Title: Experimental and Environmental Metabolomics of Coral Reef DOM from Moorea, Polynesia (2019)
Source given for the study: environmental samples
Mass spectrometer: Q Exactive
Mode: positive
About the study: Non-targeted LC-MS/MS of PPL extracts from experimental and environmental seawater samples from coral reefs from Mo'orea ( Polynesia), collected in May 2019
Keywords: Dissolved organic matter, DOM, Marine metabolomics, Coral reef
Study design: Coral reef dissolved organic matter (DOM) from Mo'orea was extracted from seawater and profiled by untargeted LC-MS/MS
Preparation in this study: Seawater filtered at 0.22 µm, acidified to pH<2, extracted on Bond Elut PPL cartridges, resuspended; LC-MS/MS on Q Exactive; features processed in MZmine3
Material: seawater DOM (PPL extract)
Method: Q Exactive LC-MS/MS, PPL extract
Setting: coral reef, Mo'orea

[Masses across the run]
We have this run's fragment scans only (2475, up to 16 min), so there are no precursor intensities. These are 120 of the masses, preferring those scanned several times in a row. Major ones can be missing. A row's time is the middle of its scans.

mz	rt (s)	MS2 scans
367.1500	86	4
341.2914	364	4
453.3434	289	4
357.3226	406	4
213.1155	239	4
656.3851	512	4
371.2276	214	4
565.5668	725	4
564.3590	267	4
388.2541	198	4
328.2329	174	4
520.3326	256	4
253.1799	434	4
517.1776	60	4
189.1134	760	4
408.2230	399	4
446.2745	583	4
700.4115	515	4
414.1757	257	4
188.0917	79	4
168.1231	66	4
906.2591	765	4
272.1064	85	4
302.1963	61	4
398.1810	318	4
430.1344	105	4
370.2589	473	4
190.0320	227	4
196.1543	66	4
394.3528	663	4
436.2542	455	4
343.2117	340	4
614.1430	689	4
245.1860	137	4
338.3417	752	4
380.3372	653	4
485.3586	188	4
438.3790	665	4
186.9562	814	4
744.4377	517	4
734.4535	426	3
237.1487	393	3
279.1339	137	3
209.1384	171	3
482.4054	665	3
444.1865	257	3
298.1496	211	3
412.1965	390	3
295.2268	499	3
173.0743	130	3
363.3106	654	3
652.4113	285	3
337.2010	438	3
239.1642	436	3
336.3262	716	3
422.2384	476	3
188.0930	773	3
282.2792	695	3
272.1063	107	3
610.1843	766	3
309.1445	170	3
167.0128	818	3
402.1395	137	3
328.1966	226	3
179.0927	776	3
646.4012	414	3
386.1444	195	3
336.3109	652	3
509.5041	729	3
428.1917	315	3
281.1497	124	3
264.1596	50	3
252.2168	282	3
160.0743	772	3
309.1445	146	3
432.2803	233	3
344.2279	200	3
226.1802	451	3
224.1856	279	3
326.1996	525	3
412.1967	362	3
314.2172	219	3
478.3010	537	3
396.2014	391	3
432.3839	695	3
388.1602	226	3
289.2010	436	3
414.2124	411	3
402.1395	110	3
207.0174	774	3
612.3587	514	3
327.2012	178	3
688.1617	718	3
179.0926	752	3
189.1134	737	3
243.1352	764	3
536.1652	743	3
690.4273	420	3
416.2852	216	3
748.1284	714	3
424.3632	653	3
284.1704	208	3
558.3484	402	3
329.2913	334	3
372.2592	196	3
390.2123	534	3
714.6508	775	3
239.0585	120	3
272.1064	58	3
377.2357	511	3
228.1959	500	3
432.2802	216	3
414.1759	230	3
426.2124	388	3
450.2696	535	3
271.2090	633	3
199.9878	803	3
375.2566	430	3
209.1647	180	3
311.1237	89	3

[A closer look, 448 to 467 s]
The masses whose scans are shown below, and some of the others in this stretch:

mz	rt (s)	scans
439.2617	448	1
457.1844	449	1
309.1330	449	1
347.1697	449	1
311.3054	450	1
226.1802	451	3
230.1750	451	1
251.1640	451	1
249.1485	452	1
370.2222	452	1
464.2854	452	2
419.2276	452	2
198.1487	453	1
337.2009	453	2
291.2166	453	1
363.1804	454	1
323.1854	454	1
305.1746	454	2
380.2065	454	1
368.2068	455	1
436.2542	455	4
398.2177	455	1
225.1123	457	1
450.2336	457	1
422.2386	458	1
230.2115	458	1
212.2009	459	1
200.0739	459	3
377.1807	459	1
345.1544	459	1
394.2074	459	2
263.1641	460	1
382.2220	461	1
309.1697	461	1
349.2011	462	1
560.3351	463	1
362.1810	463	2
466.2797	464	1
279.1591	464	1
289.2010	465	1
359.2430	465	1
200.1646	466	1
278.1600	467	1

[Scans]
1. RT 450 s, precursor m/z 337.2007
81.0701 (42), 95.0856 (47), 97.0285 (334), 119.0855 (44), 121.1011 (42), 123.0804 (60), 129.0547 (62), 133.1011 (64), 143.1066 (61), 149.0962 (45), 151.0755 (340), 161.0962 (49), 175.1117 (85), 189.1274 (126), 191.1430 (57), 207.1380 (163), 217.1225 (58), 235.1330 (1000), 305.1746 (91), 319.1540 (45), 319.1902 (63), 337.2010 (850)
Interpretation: Likely formula C19H28O5 ([M+H]+, ion C19H29O5+).
Peak assignments:
m/z 337.2010 C19H29O5+ (precursor)
m/z 319.1902 C19H27O4+ loss of H2O
m/z 305.1746 C18H25O4+ loss of CH4O
m/z 235.1330 C14H19O3+
m/z 217.1225 C14H17O2+
m/z 207.1380 C13H19O2+
m/z 191.1430 C13H19O+
m/z 189.1274 C13H17O+
m/z 175.1117 C12H15O+
m/z 161.0962 C11H13O+
m/z 151.0755 C9H11O2+
m/z 149.0962 C10H13O+
m/z 143.1066 C8H15O2+
m/z 133.1011 C10H13+
m/z 129.0547 C6H9O3+
m/z 123.0804 C8H11O+
m/z 121.1011 C9H13+
m/z 119.0855 C9H11+
m/z 97.0285 C5H5O2+
m/z 95.0856 C7H11+
m/z 81.0701 C6H9+

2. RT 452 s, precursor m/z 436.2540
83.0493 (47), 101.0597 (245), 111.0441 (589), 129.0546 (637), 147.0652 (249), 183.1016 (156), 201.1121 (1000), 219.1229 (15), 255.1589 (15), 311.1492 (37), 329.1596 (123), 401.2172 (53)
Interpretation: [M+NH4]+ of C20H34O9; best candidate, uncertain: (AA-BD)2 linear, O=C(O)CCCCC(=O)OCCCCOC(=O)CCCCC(=O)OCCCCO. Class: Hydroxy acids and derivatives.
Chance of each structure for C20H34O9 [M+NH4]+:
(AA-BD)2 linear, O=C(O)CCCCC(=O)OCCCCOC(=O)CCCCC(=O)OCCCCO (63%)
none of these (37%)
Peak assignments:
m/z 401.2172 C20H33O8+ loss of H2O + NH3
m/z 201.1121 C10H17O4+
m/z 183.1016 C10H15O3+
m/z 147.0652 C6H11O4+
m/z 129.0546 C6H9O3+
m/z 111.0441 C6H7O2+
m/z 101.0597 C5H9O2+
m/z 83.0493 C5H7O+

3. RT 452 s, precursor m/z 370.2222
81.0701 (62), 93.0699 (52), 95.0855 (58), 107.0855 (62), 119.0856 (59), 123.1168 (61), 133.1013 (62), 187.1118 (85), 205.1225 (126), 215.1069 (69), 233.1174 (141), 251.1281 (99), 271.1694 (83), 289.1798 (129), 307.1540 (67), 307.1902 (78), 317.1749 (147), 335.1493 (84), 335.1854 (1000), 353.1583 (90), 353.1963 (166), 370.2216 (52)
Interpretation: Likely formula C19H28O6 ([M+NH4]+, ion C19H32NO6+).
Peak assignments:
m/z 370.2216 C19H32NO6+ (precursor)
m/z 353.1963 C19H29O6+ loss of NH3
m/z 335.1854 C19H27O5+ loss of H2O + NH3
m/z 317.1749 C19H25O4+ loss of 2 H2O + NH3
m/z 307.1902 C18H27O4+ loss of CH5NO2
m/z 307.1540 C17H23O5+
m/z 289.1798 C18H25O3+
m/z 271.1694 C18H23O2+
m/z 251.1281 C14H19O4+
m/z 205.1225 C13H17O2+
m/z 187.1118 C13H15O+
m/z 133.1013 C10H13+
m/z 123.1168 C9H15+
m/z 119.0856 C9H11+
m/z 107.0855 C8H11+
m/z 95.0855 C7H11+
m/z 93.0699 C7H9+
m/z 81.0701 C6H9+

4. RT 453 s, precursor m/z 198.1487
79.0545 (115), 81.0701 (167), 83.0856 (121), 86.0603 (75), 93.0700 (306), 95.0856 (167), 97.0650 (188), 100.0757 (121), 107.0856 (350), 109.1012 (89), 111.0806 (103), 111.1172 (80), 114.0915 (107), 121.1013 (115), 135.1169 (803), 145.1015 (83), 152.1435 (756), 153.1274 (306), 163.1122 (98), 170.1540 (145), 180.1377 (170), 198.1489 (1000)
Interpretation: Ion formula C11H20NO2+; adduct and structure open.
Peak assignments:
m/z 198.1489 C11H20NO2+ (precursor)
m/z 180.1377 C11H18NO+ loss of H2O
m/z 170.1540 C10H20NO+ loss of CO
m/z 163.1122 C11H15O+ loss of H2O + NH3
m/z 153.1274 C10H17O+ loss of CH3NO
m/z 152.1435 C10H18N+ loss of CH2O2
m/z 145.1015 C11H13+ loss of 2 H2O + NH3
m/z 135.1169 C10H15+ loss of CH5NO2
m/z 121.1013 C9H13+ loss of C2H7NO2
m/z 114.0915 C6H12NO+ loss of C5H8O
m/z 111.1172 C8H15+ loss of C3H5NO2
m/z 111.0806 C7H11O+ loss of C4H9NO
m/z 109.1012 C8H13+ loss of C3H7NO2
m/z 107.0856 C8H11+ loss of C3H9NO2
m/z 100.0757 C5H10NO+ loss of C6H10O
m/z 97.0650 C6H9O+
m/z 95.0856 C7H11+
m/z 93.0700 C7H9+
m/z 86.0603 C4H8NO+
m/z 83.0856 C6H11+
m/z 81.0701 C6H9+
m/z 79.0545 C6H7+

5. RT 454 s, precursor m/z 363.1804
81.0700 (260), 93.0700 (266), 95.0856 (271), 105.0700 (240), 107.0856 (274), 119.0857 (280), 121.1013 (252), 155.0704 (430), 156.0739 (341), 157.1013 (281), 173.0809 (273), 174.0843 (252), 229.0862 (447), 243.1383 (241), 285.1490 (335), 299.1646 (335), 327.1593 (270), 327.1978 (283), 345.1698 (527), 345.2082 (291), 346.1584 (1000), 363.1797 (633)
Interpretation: Likely formula C20H26O6 ([M+H]+, ion C20H27O6+).
Peak assignments:
m/z 363.1797 C20H27O6+ (precursor)
m/z 345.1698 C20H25O5+ loss of H2O
m/z 327.1593 C20H23O4+ loss of 2 H2O
m/z 299.1646 C19H23O3+ loss of CH2O2 + H2O
m/z 285.1490 C18H21O3+ loss of C2H6O3
m/z 243.1383 C16H19O2+
m/z 229.0862 C14H13O3+
m/z 173.0809 C8H13O4+
m/z 157.1013 C12H13+
m/z 155.0704 C8H11O3+
m/z 121.1013 C9H13+
m/z 119.0857 C9H11+
m/z 107.0856 C8H11+
m/z 105.0700 C8H9+
m/z 95.0856 C7H11+
m/z 93.0700 C7H9+
m/z 81.0700 C6H9+

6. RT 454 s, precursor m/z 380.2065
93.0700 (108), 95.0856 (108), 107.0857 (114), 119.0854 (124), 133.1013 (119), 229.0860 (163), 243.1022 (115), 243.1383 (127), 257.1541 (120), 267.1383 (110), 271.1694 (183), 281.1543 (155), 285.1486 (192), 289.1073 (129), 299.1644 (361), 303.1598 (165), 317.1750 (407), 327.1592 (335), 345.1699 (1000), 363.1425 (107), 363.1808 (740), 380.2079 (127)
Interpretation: Comes out with scan 5, and the two masses fit one molecule, C20H26O6, as [M+H]+ there and [M+NH4]+ here. The ion is then C20H30NO6+.
Peak assignments:
m/z 380.2079 C20H30NO6+ (precursor)
m/z 363.1808 C20H27O6+ loss of NH3
m/z 345.1699 C20H25O5+ loss of H2O + NH3
m/z 327.1592 C20H23O4+ loss of 2 H2O + NH3
m/z 317.1750 C19H25O4+ loss of CH5NO2
m/z 303.1598 C18H23O4+ loss of C2H7NO2
m/z 299.1644 C19H23O3+
m/z 285.1486 C18H21O3+
m/z 281.1543 C19H21O2+
m/z 271.1694 C18H23O2+
m/z 267.1383 C18H19O2+
m/z 257.1541 C17H21O2+
m/z 243.1383 C16H19O2+
m/z 133.1013 C10H13+
m/z 119.0854 C9H11+
m/z 107.0857 C8H11+
m/z 95.0856 C7H11+
m/z 93.0700 C7H9+

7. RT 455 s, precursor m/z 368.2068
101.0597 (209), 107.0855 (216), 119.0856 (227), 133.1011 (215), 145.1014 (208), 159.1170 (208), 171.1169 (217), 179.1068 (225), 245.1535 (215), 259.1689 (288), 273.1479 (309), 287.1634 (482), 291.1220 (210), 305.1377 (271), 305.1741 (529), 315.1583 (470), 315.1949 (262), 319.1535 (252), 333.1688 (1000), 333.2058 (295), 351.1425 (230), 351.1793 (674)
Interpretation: Likely formula C19H26O6 ([M+NH4]+, ion C19H30NO6+).
Peak assignments:
m/z 351.1793 C19H27O6+ loss of NH3
m/z 333.1688 C19H25O5+ loss of H2O + NH3
m/z 319.1535 C18H23O5+
m/z 315.1583 C19H23O4+ loss of 2 H2O + NH3
m/z 305.1741 C18H25O4+ loss of CH5NO2
m/z 305.1377 C17H21O5+
m/z 291.1220 C16H19O5+
m/z 287.1634 C18H23O3+
m/z 273.1479 C17H21O3+
m/z 259.1689 C17H23O2+
m/z 245.1535 C16H21O2+
m/z 179.1068 C11H15O2+
m/z 171.1169 C13H15+
m/z 159.1170 C12H15+
m/z 145.1014 C11H13+
m/z 133.1011 C10H13+
m/z 119.0856 C9H11+
m/z 107.0855 C8H11+
m/z 101.0597 C5H9O2+

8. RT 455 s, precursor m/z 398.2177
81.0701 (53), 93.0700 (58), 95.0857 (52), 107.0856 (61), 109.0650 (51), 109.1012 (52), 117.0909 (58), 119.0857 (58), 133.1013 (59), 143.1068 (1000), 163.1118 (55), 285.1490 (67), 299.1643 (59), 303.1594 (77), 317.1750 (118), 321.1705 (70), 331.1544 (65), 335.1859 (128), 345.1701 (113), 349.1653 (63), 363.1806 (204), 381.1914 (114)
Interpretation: Likely formula C20H28O7 ([M+NH4]+, ion C20H32NO7+).
Peak assignments:
m/z 381.1914 C20H29O7+ loss of NH3
m/z 363.1806 C20H27O6+ loss of H2O + NH3
m/z 349.1653 C19H25O6+
m/z 345.1701 C20H25O5+ loss of 2 H2O + NH3
m/z 335.1859 C19H27O5+ loss of CH5NO2
m/z 331.1544 C19H23O5+
m/z 321.1705 C18H25O5+ loss of C2H7NO2
m/z 317.1750 C19H25O4+
m/z 303.1594 C18H23O4+
m/z 299.1643 C19H23O3+
m/z 285.1490 C18H21O3+
m/z 163.1118 C11H15O+
m/z 143.1068 C8H15O2+
m/z 133.1013 C10H13+
m/z 119.0857 C9H11+
m/z 117.0909 C6H13O2+
m/z 109.1012 C8H13+
m/z 109.0650 C7H9O+
m/z 107.0856 C8H11+
m/z 95.0857 C7H11+
m/z 93.0700 C7H9+
m/z 81.0701 C6H9+

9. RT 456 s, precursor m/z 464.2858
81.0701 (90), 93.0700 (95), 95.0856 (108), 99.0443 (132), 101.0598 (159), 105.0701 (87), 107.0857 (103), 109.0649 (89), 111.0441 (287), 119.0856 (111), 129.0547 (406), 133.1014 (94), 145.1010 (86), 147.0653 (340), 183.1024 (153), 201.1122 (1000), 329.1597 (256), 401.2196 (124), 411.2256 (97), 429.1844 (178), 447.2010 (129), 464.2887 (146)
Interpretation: Likely formula C22H38O9 ([M+NH4]+, ion C22H42NO9+).
Peak assignments:
m/z 464.2887 C22H42NO9+ (precursor)
m/z 201.1122 C10H17O4+
m/z 183.1024 C10H15O3+
m/z 147.0653 C6H11O4+
m/z 145.1010 C11H13+
m/z 133.1014 C10H13+
m/z 129.0547 C6H9O3+
m/z 119.0856 C9H11+
m/z 111.0441 C6H7O2+
m/z 109.0649 C7H9O+
m/z 107.0857 C8H11+
m/z 105.0701 C8H9+
m/z 101.0598 C5H9O2+
m/z 99.0443 C5H7O2+
m/z 95.0856 C7H11+
m/z 93.0700 C7H9+
m/z 81.0701 C6H9+

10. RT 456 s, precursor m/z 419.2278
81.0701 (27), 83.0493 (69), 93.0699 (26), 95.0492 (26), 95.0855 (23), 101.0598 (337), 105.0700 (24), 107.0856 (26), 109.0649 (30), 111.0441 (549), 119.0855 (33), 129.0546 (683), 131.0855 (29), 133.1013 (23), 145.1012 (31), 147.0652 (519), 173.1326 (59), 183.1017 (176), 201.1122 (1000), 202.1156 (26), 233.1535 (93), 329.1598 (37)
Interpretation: Comes out with scan 2, and together they fit one molecule, C20H34O9, as [M+NH4]+ there and [M+H]+ here. Tentative: (AA-BD)2 linear (C20H34O9, [M+H]+), O=C(O)CCCCC(=O)OCCCCOC(=O)CCCCC(=O)OCCCCO, or a close isomer.
Peak assignments:
m/z 329.1598 C16H25O7+ loss of C4H10O2
m/z 201.1122 C10H17O4+
m/z 183.1017 C10H15O3+
m/z 147.0652 C6H11O4+
m/z 129.0546 C6H9O3+
m/z 111.0441 C6H7O2+
m/z 101.0598 C5H9O2+
m/z 83.0493 C5H7O+

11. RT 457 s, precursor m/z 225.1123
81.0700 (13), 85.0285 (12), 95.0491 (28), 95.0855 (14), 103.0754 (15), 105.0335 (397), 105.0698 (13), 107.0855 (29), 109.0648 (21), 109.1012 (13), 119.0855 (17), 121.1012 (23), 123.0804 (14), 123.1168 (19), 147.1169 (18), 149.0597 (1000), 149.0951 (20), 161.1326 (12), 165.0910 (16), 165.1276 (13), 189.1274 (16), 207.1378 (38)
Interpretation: Likely formula C12H16O4 ([M+H]+, ion C12H17O4+). Class: Benzene and substituted derivatives.
Chance of each structure for C12H16O4 [M+H]+:
2-(2-methoxyethoxy)ethyl benzoate, COCCOCCOC(=O)c1ccccc1 (48%)
none of these (52%)
Peak assignments:
m/z 149.0597 C9H9O2+ loss of C3H8O2
m/z 105.0335 C7H5O+

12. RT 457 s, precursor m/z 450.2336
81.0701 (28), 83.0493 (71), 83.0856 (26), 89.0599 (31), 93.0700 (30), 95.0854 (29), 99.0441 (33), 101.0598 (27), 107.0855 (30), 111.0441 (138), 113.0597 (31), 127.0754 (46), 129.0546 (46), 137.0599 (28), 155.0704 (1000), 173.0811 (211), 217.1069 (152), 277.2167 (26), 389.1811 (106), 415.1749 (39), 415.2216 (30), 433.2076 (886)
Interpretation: [M+NH4]+ of C20H32O10; a weak lead is 1,4,7,14,17,20-hexaoxacyclohexacosane-8,13,21,26-tetrone, O=C1CCCCC(=O)OCCOCCOC(=O)CCCCC(=O)OCCOCCO1 or something close to it.
Chance of each structure for C20H32O10 [M+NH4]+:
1,4,7,14,17,20-hexaoxacyclohexacosane-8,13,21,26-tetrone, O=C1CCCCC(=O)OCCOCCOC(=O)CCCCC(=O)OCCOCCO1 (33%)
none of these (67%)
Peak assignments:
m/z 433.2076 C20H33O10+ loss of NH3
m/z 389.1811 C18H29O9+ loss of C2H7NO
m/z 217.1069 C10H17O5+
m/z 173.0811 C8H13O4+
m/z 155.0704 C8H11O3+
m/z 129.0546 C6H9O3+
m/z 127.0754 C7H11O2+
m/z 111.0441 C6H7O2+
m/z 83.0493 C5H7O+

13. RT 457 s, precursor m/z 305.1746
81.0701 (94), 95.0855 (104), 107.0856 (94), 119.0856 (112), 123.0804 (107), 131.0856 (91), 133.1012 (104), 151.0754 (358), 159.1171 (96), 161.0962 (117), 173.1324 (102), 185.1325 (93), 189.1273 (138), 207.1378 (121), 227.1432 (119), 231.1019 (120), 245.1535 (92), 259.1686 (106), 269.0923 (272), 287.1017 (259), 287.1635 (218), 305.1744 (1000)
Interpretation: Ion formula C18H25O4+; adduct and structure open.
Peak assignments:
m/z 305.1744 C18H25O4+ (precursor)
m/z 287.1635 C18H23O3+ loss of H2O
m/z 259.1686 C17H23O2+ loss of CH2O2
m/z 245.1535 C16H21O2+ loss of C2H4O2
m/z 231.1019 C14H15O3+ loss of C4H10O
m/z 227.1432 C16H19O+ loss of C2H6O3
m/z 207.1378 C13H19O2+ loss of C5H6O2
m/z 189.1273 C13H17O+
m/z 185.1325 C14H17+
m/z 173.1324 C13H17+
m/z 161.0962 C11H13O+
m/z 159.1171 C12H15+
m/z 151.0754 C9H11O2+
m/z 133.1012 C10H13+
m/z 131.0856 C10H11+
m/z 123.0804 C8H11O+
m/z 119.0856 C9H11+
m/z 107.0856 C8H11+
m/z 95.0855 C7H11+
m/z 81.0701 C6H9+

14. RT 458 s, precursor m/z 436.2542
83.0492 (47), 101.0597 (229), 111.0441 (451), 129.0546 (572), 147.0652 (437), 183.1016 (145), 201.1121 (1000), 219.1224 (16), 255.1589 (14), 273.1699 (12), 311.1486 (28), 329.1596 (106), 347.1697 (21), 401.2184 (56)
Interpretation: [M+NH4]+ of C20H34O9; best candidate, uncertain: (AA-BD)2 linear, O=C(O)CCCCC(=O)OCCCCOC(=O)CCCCC(=O)OCCCCO. Class: Hydroxy acids and derivatives.
Chance of each structure for C20H34O9 [M+NH4]+:
(AA-BD)2 linear, O=C(O)CCCCC(=O)OCCCCOC(=O)CCCCC(=O)OCCCCO (63%)
none of these (37%)
Peak assignments:
m/z 401.2184 C20H33O8+ loss of H2O + NH3
m/z 201.1121 C10H17O4+
m/z 183.1016 C10H15O3+
m/z 147.0652 C6H11O4+
m/z 129.0546 C6H9O3+
m/z 111.0441 C6H7O2+
m/z 101.0597 C5H9O2+
m/z 83.0492 C5H7O+

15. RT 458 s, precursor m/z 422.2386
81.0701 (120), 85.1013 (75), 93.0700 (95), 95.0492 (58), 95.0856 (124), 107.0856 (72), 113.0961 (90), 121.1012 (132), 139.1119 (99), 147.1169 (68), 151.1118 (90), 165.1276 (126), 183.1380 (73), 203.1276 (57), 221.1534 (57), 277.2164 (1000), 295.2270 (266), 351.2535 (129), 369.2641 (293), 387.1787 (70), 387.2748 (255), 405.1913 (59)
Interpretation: Ion formula probably C19H36NO9+. Another ion of the same compound would help confirm this.
Peak assignments:
m/z 295.2270 C18H31O3+
m/z 277.2164 C18H29O2+
m/z 221.1534 C14H21O2+
m/z 203.1276 C10H19O4+
m/z 183.1380 C11H19O2+
m/z 165.1276 C11H17O+
m/z 151.1118 C10H15O+
m/z 147.1169 C11H15+
m/z 139.1119 C9H15O+
m/z 121.1012 C9H13+
m/z 113.0961 C7H13O+
m/z 107.0856 C8H11+
m/z 95.0856 C7H11+
m/z 95.0492 C6H7O+
m/z 93.0700 C7H9+
m/z 85.1013 C6H13+
m/z 81.0701 C6H9+

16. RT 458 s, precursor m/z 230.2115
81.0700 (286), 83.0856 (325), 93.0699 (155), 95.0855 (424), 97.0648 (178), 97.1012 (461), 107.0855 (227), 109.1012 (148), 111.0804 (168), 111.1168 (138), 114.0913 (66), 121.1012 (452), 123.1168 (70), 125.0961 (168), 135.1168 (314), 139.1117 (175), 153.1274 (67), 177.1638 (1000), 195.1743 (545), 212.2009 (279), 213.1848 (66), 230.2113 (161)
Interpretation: Ion formula C13H28NO2+; adduct and structure open. Class: Fatty Acyls.
Peak assignments:
m/z 230.2113 C13H28NO2+ (precursor)
m/z 213.1848 C13H25O2+ loss of NH3
m/z 212.2009 C13H26NO+ loss of H2O
m/z 195.1743 C13H23O+ loss of H2O + NH3
m/z 177.1638 C13H21+ loss of 2 H2O + NH3
m/z 153.1274 C10H17O+
m/z 135.1168 C10H15+
m/z 125.0961 C8H13O+
m/z 123.1168 C9H15+
m/z 121.1012 C9H13+
m/z 114.0913 C6H12NO+
m/z 111.1168 C8H15+
m/z 111.0804 C7H11O+
m/z 109.1012 C8H13+
m/z 107.0855 C8H11+
m/z 97.1012 C7H13+
m/z 97.0648 C6H9O+
m/z 95.0855 C7H11+
m/z 93.0699 C7H9+
m/z 83.0856 C6H11+
m/z 81.0700 C6H9+

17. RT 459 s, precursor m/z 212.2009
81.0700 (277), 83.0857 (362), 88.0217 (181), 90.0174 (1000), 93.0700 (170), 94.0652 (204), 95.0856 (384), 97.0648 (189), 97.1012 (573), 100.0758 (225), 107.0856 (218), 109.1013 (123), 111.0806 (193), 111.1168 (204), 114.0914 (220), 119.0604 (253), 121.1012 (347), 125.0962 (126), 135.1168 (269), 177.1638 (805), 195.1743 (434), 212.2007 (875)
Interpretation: Ion formula C13H26NO+; adduct and structure open.
Peak assignments:
m/z 212.2007 C13H26NO+ (precursor)
m/z 195.1743 C13H23O+ loss of NH3
m/z 177.1638 C13H21+ loss of H2O + NH3
m/z 135.1168 C10H15+
m/z 125.0962 C8H13O+ loss of C5H13N
m/z 114.0914 C6H12NO+ loss of C7H14
m/z 111.1168 C8H15+
m/z 111.0806 C7H11O+
m/z 109.1013 C8H13+
m/z 107.0856 C8H11+
m/z 100.0758 C5H10NO+
m/z 97.1012 C7H13+
m/z 97.0648 C6H9O+
m/z 95.0856 C7H11+
m/z 94.0652 C6H8N+
m/z 93.0700 C7H9+
m/z 83.0857 C6H11+
m/z 81.0700 C6H9+

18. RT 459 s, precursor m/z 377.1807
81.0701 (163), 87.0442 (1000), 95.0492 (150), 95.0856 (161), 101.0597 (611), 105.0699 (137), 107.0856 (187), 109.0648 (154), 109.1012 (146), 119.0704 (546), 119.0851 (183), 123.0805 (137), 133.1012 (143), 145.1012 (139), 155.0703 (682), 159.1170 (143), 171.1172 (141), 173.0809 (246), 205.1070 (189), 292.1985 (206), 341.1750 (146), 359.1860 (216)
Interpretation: Ion formula probably C17H29O9+.
Peak assignments:
m/z 205.1070 C9H17O5+
m/z 173.0809 C8H13O4+
m/z 171.1172 C13H15+
m/z 159.1170 C12H15+
m/z 155.0703 C8H11O3+
m/z 145.1012 C11H13+
m/z 133.1012 C10H13+
m/z 123.0805 C8H11O+
m/z 119.0851 C9H11+
m/z 119.0704 C5H11O3+
m/z 109.1012 C8H13+
m/z 109.0648 C7H9O+
m/z 107.0856 C8H11+
m/z 105.0699 C8H9+
m/z 101.0597 C5H9O2+
m/z 95.0856 C7H11+
m/z 95.0492 C6H7O+
m/z 87.0442 C4H7O2+
m/z 81.0701 C6H9+

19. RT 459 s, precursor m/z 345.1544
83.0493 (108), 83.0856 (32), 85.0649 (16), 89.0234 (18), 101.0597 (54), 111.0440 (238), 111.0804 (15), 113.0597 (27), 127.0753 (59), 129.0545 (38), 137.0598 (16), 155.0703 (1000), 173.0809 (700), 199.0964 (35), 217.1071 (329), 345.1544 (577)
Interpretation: Ion formula C16H25O8+; adduct and structure open.
Peak assignments:
m/z 345.1544 C16H25O8+ (precursor)
m/z 217.1071 C10H17O5+
m/z 173.0809 C8H13O4+
m/z 155.0703 C8H11O3+
m/z 127.0753 C7H11O2+
m/z 111.0440 C6H7O2+
m/z 101.0597 C5H9O2+
m/z 83.0493 C5H7O+

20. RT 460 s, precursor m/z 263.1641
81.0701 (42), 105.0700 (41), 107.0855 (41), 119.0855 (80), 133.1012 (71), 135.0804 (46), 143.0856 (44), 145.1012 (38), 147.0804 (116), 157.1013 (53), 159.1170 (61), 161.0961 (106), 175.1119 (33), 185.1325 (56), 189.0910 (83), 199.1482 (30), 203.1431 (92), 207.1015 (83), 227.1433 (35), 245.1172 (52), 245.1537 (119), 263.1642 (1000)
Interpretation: Level 3: related to the [M+H]+ ion of Damsin, C=C1C(=O)OC2C1CCC(C)C1CCC(=O)C12C, with +CH2 (+14.0157 Da). 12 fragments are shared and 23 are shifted. Ion C16H23O3+, neutral C16H22O3. The scaffold is a hypothesis.
Peak assignments:
m/z 263.1642 C16H23O3+ (precursor)
m/z 245.1537 C16H21O2+ loss of H2O
m/z 227.1433 C16H19O+ loss of 2 H2O
m/z 203.1431 C14H19O+ loss of C2H4O2
m/z 199.1482 C15H19+ loss of CH2O2 + H2O
m/z 189.0910 C12H13O2+ loss of C4H10O
m/z 185.1325 C14H17+ loss of C2H6O3
m/z 175.1119 C12H15O+ loss of C4H8O2
m/z 161.0961 C11H13O+
m/z 159.1170 C12H15+
m/z 157.1013 C12H13+
m/z 147.0804 C10H11O+
m/z 145.1012 C11H13+
m/z 143.0856 C11H11+
m/z 135.0804 C9H11O+
m/z 133.1012 C10H13+
m/z 119.0855 C9H11+
m/z 107.0855 C8H11+
m/z 105.0700 C8H9+
m/z 81.0701 C6H9+

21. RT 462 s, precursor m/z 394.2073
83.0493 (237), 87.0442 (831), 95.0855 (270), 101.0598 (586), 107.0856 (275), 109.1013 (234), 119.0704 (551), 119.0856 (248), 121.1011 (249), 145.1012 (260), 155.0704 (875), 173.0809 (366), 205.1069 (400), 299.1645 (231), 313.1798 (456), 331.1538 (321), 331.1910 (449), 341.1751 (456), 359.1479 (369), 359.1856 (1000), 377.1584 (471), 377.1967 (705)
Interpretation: Likely formula C17H28O9 ([M+NH4]+, ion C17H32NO9+). This scan alone may not settle the call.
Peak assignments:
m/z 205.1069 C9H17O5+
m/z 173.0809 C8H13O4+
m/z 155.0704 C8H11O3+
m/z 145.1012 C11H13+
m/z 121.1011 C9H13+
m/z 119.0856 C9H11+
m/z 119.0704 C5H11O3+
m/z 109.1013 C8H13+
m/z 107.0856 C8H11+
m/z 101.0598 C5H9O2+
m/z 95.0855 C7H11+
m/z 87.0442 C4H7O2+
m/z 83.0493 C5H7O+

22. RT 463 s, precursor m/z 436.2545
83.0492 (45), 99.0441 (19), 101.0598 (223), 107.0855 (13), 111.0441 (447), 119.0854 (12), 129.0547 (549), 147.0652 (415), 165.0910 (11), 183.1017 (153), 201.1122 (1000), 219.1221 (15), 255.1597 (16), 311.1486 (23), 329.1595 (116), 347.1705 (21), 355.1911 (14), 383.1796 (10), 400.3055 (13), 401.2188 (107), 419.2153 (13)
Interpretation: [M+NH4]+ of C20H34O9; best candidate, uncertain: (AA-BD)2 linear, O=C(O)CCCCC(=O)OCCCCOC(=O)CCCCC(=O)OCCCCO. Class: Hydroxy acids and derivatives.
Chance of each structure for C20H34O9 [M+NH4]+:
(AA-BD)2 linear, O=C(O)CCCCC(=O)OCCCCOC(=O)CCCCC(=O)OCCCCO (63%)
none of these (37%)
Peak assignments:
m/z 201.1122 C10H17O4+
m/z 183.1017 C10H15O3+
m/z 147.0652 C6H11O4+
m/z 129.0547 C6H9O3+
m/z 111.0441 C6H7O2+
m/z 101.0598 C5H9O2+
m/z 83.0492 C5H7O+

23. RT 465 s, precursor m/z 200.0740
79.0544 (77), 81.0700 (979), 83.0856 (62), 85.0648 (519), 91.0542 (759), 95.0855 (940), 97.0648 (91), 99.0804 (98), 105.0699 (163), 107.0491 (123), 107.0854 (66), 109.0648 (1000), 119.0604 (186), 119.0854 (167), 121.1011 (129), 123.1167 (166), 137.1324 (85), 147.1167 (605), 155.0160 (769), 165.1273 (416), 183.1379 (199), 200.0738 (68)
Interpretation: Ion formula C9H14NO2S+; adduct and structure open. Class: Benzene and substituted derivatives.
Peak assignments:
m/z 200.0738 C9H14NO2S+ (precursor)
m/z 155.0160 C7H7O2S+ loss of C2H7N
m/z 121.1011 C9H13+ loss of HNO2S
m/z 119.0854 C9H11+ loss of H3NO2S
m/z 109.0648 C7H9O+ loss of C2H5NOS
m/z 107.0854 C8H11+ loss of CH3NO2S
m/z 107.0491 C7H7O+ loss of C2H7NOS
m/z 105.0699 C8H9+ loss of CH5NO2S
m/z 99.0804 C6H11O+
m/z 97.0648 C6H9O+
m/z 95.0855 C7H11+
m/z 91.0542 C7H7+
m/z 85.0648 C5H9O+
m/z 83.0856 C6H11+
m/z 81.0700 C6H9+
m/z 79.0544 C6H7+

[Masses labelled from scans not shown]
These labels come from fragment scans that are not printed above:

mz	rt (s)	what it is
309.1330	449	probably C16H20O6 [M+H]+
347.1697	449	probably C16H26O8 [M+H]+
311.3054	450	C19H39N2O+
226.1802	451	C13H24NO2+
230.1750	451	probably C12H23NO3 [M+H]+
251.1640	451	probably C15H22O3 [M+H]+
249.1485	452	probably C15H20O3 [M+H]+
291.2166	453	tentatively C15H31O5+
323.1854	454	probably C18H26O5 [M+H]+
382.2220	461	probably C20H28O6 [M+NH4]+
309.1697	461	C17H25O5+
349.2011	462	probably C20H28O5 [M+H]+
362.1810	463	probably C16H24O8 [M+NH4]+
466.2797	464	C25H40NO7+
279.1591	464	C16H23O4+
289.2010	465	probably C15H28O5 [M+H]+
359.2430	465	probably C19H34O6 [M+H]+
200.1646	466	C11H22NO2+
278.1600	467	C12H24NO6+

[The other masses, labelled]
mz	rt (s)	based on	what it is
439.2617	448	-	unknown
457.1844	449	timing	probably [M+K]+ of the molecule that gives 419.2276 (tentatively (AA-BD)2 linear or an isomer), usually a lab contaminant
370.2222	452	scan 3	probably C19H28O6 [M+NH4]+
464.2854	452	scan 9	probably C22H38O9 [M+NH4]+
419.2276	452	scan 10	tentatively (AA-BD)2 linear or an isomer, C20H34O9 [M+H]+, usually a lab contaminant
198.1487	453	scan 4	C11H20NO2+
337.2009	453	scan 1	probably C19H28O5 [M+H]+
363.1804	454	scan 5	probably C20H26O6 [M+H]+
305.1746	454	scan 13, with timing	probably [M+H-H2O]+ of the molecule that gives 323.1854 (C18H26O5)
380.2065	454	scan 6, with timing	probably [M+NH4]+ of the molecule that gives 363.1804 (C20H26O6)
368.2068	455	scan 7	probably C19H26O6 [M+NH4]+
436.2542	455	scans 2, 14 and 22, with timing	probably [M+NH4]+ of the molecule that gives 419.2276 (tentatively (AA-BD)2 linear or an isomer), usually a lab contaminant
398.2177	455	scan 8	probably C20H28O7 [M+NH4]+
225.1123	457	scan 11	probably C12H16O4 [M+H]+
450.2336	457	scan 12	tentatively 1,4,7,14,17,20-hexaoxacyclohexacosane-8,13,21,26-tetrone or an isomer, C20H32O10 [M+NH4]+, usually a lab contaminant
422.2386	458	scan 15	tentatively C19H36NO9+
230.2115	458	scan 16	C13H28NO2+
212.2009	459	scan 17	C13H26NO+
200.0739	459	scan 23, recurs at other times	C9H14NO2S+ (perhaps background, or a peak's tail)
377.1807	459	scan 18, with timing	probably [M+H]+ of the molecule that gives 394.2074 (C17H28O9)
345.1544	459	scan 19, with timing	probably [M+H]+ of the molecule that gives 362.1810 (C16H24O8)
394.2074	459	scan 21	probably C17H28O9 [M+NH4]+
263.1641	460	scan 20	probably C16H22O3 [M+H]+
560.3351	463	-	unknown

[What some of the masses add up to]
- At 452 s, 3 masses probably come from one molecule, tentatively (AA-BD)2 linear or an isomer (C20H34O9), usually a lab contaminant: 419.2276 [M+H]+, 436.2542 [M+NH4]+ and 457.1844 [M+K]+.
- At 454 s, 2 masses probably come from one molecule, C20H26O6: 363.1804 [M+H]+ and 380.2065 [M+NH4]+.
- At 454 s, 2 masses probably come from one molecule, C18H26O5: 323.1854 [M+H]+ and 305.1746 [M+H-H2O]+.
- At 459 s, 2 masses probably come from one molecule, C17H28O9: 394.2074 [M+NH4]+ and 377.1807 [M+H]+.
- At 463 s, 2 masses probably come from one molecule, C16H24O8: 362.1810 [M+NH4]+ and 345.1544 [M+H]+.